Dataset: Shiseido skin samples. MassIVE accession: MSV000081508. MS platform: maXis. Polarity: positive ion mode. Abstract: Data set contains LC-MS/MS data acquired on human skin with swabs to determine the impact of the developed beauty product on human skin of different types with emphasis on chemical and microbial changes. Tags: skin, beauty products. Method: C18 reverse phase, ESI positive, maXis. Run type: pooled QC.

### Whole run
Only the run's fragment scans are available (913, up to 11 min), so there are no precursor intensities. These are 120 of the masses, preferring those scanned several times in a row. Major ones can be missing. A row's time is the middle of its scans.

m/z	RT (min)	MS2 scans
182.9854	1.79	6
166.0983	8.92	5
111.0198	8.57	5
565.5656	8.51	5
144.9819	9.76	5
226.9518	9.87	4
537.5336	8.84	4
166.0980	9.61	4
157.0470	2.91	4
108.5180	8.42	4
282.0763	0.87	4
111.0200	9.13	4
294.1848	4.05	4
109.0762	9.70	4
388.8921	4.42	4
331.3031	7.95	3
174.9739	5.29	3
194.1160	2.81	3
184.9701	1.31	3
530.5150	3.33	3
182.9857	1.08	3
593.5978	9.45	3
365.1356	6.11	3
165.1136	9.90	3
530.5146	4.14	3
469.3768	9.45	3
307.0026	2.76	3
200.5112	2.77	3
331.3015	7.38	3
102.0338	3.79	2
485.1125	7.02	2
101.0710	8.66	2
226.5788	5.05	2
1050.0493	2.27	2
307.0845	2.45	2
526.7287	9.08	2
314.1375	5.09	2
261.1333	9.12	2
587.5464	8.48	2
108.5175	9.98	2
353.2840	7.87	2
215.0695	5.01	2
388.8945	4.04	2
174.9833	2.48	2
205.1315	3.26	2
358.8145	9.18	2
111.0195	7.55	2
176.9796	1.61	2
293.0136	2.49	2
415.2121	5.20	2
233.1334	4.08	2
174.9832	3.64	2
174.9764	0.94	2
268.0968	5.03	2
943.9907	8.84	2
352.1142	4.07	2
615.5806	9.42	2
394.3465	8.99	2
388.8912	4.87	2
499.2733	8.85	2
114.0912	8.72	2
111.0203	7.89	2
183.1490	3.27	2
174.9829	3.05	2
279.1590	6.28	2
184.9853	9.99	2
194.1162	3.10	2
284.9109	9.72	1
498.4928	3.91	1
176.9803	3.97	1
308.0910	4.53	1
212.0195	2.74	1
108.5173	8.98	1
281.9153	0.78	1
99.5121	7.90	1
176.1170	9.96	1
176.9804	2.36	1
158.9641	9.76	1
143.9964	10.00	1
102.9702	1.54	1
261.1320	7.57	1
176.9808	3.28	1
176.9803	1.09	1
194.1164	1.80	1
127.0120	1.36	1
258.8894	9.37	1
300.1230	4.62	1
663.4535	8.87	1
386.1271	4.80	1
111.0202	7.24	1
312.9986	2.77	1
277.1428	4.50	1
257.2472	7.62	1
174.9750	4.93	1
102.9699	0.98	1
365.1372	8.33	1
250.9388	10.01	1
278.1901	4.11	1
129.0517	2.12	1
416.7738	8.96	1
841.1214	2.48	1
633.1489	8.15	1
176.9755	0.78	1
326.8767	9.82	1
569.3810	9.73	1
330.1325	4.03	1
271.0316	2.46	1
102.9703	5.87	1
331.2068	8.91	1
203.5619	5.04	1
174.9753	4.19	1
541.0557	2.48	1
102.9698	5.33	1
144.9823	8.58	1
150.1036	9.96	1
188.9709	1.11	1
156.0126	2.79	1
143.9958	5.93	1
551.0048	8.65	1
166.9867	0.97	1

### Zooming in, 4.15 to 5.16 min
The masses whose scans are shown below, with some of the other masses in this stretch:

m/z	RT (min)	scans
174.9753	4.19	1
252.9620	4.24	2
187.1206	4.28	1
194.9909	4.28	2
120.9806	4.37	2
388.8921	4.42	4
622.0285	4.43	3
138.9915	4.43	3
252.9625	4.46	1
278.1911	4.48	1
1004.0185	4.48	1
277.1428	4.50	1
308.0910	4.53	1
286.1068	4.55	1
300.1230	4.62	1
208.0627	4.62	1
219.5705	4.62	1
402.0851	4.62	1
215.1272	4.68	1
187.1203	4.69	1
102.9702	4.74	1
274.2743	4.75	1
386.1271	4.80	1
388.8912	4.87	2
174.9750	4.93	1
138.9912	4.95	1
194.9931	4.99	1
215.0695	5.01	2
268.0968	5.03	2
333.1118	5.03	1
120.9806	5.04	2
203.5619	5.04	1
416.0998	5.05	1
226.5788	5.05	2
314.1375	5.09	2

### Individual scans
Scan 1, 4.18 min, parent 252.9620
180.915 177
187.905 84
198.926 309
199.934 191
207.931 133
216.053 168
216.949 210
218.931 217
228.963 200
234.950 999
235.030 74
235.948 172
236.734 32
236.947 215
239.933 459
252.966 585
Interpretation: Likely inorganic or metal-containing ion. A better scan would help confirm this.

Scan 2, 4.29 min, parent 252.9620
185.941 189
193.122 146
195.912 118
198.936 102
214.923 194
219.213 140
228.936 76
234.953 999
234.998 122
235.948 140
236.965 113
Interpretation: Likely inorganic or metal-containing ion. A better scan would help confirm this.

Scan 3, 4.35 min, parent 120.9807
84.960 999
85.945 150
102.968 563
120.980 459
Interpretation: Likely inorganic or metal-containing ion. A better scan would help confirm this.

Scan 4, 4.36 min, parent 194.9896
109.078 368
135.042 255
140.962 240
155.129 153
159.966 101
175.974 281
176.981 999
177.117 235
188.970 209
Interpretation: Ion formula probably C6H4NaO6+. A better scan would help confirm this.

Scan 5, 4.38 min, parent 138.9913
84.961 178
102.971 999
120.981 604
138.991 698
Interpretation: Probably not a sample metabolite as such: calcium adduct ion, CaCH7O5+.

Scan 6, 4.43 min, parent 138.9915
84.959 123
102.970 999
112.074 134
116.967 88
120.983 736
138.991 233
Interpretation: Probably not a sample metabolite as such: calcium adduct ion, CaCH7O5+.

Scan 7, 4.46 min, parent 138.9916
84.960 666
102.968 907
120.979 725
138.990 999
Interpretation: Probably not a sample metabolite as such: calcium adduct ion, CaCH7O5+.

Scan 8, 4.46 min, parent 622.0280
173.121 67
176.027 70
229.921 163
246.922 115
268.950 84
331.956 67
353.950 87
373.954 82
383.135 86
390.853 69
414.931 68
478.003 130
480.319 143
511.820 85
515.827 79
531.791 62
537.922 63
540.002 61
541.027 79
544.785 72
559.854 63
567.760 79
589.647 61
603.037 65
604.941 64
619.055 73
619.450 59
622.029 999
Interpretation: No formula scored well. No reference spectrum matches.

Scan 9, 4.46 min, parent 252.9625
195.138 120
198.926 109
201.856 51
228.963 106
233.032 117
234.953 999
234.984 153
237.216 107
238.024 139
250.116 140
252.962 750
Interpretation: Likely inorganic or metal-containing ion. A better scan would help confirm this.

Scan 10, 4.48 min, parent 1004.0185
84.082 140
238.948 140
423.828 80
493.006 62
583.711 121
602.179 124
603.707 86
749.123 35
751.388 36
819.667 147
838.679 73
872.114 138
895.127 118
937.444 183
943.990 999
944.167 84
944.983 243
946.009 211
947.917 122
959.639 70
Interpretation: Mass differences fit C2H4O2 to 943.990. No formula scored well. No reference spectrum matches.

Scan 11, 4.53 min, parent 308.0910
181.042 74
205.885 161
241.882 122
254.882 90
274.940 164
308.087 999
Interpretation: Ion formula probably C16H15NNaO4+. Another ion of the same compound would help confirm this.

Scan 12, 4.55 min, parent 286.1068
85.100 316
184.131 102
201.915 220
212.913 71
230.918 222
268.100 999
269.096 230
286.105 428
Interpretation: Tentatively Coumarin 343, O=C(O)c1cc2cc3c4c(c2oc1=O)CCCN4CCC3 (C16H15NO4, [M+H]+).

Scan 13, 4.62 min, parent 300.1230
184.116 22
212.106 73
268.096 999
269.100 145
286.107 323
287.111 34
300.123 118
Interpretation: Likely formula C17H17NO4 ([M+H]+, ion C17H18NO4+).
Structure candidates for C17H17NO4 [M+H]+, most likely first:
  COC(=O)c1cc2cc3c4c(c2oc1=O)CCCN4CCC3 (in silico) (0.20)
  something else (0.80)
Assigned peaks:
  300.123: precursor
  286.107: C16H16NO4+ loss of CH2
  268.096: C16H14NO3+ loss of CH4O
  212.106: C14H14NO+ loss of C3H4O3

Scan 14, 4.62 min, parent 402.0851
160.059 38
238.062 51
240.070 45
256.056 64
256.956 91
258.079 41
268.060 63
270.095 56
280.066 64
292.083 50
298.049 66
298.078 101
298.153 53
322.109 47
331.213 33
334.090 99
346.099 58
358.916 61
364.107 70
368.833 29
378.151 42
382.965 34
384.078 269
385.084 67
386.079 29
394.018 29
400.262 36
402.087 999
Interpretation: Tentative formulas, best first: C16H20NO9S+, score 0.23. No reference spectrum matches.

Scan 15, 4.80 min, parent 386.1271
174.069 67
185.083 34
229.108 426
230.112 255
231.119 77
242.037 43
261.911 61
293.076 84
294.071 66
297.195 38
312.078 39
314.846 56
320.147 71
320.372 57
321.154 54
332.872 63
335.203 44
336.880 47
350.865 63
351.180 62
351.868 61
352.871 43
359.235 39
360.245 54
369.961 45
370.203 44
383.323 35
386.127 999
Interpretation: Likely formula C18H19N5O3S ([M+H]+, ion C18H20N5O3S+). A better scan would help confirm this.
Assigned peaks:
  386.127: precursor
  312.078: C16H14N3O2S+ loss of C2H6N2O
  294.071: C16H12N3OS+ loss of C2H8N2O2
  293.076: C17H13N2OS+ loss of CH7N3O2
  231.119: C15H19S+
  229.108: C12H13N4O+
  185.083: C10H9N4+
  174.069: C6H12N3OS+

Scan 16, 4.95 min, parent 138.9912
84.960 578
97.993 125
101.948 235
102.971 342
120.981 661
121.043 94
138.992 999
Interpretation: Probably not a sample metabolite as such: calcium adduct ion, CaCH7O5+.

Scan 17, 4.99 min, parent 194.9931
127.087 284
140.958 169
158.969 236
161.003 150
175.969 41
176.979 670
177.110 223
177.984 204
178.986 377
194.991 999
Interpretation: Likely inorganic or metal-containing ion. A better scan would help confirm this.

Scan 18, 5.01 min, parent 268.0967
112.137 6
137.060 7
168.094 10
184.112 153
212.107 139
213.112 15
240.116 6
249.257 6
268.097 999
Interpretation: Ion formula C16H14NO3+; adduct and structure open. May be an in-source fragment.
Assigned peaks:
  268.097: precursor
  212.107: C14H14NO+ loss of C2O2
  184.112: C13H14N+ loss of C3O3
  137.060: C8H9O2+

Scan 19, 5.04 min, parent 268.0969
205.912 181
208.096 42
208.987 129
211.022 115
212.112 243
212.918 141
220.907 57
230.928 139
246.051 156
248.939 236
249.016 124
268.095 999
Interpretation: Ion formula C16H14NO3+; adduct and structure open. A better scan would help confirm this. Some main peaks are unassigned, so the spectrum may be mixed.

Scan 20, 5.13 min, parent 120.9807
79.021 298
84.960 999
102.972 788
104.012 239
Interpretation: Likely inorganic or metal-containing ion. A better scan would help confirm this.

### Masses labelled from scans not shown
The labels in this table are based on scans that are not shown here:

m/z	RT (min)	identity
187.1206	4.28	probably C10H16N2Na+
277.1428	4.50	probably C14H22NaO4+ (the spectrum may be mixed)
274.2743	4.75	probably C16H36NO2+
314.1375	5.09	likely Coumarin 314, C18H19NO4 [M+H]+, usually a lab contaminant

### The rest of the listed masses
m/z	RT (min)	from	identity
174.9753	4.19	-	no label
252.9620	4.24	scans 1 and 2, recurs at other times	probably an inorganic or metal-containing ion (perhaps background, or a peak's tail)
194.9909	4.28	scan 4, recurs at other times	tentatively C6H4NaO6+ (perhaps background, or a peak's tail)
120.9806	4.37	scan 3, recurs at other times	probably an inorganic or metal-containing ion (perhaps background, or a peak's tail)
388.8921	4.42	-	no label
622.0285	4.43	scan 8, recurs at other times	no label (perhaps background, or a peak's tail)
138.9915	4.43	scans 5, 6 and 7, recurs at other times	probably a calcium adduct ion (perhaps background, or a peak's tail)
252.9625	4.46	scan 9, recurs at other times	probably an inorganic or metal-containing ion (perhaps background, or a peak's tail)
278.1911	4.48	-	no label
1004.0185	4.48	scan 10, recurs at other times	no label (perhaps background, or a peak's tail)
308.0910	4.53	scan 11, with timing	probably [M+Na]+ of the molecule that gives 286.1068 (tentatively Coumarin 343), usually a lab contaminant
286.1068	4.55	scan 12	tentatively Coumarin 343, C16H15NO4 [M+H]+, usually a lab contaminant
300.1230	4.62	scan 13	probably C17H17NO4 [M+H]+
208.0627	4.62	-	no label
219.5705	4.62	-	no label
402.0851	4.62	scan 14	no label
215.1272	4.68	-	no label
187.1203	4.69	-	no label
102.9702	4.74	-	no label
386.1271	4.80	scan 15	probably C18H19N5O3S [M+H]+
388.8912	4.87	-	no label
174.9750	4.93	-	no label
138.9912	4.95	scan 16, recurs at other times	probably a calcium adduct ion (perhaps background, or a peak's tail)
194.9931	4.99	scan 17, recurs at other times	probably an inorganic or metal-containing ion (perhaps background, or a peak's tail)
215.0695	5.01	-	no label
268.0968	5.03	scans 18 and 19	C16H14NO3+
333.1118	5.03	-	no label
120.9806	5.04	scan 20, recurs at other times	probably an inorganic or metal-containing ion (perhaps background, or a peak's tail)
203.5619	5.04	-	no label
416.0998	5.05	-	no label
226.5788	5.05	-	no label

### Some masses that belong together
- At 4.55 min, 2 masses probably come from one molecule, tentatively Coumarin 343 (C16H15NO4), usually a lab contaminant: 286.1068 [M+H]+ and 308.0910 [M+Na]+.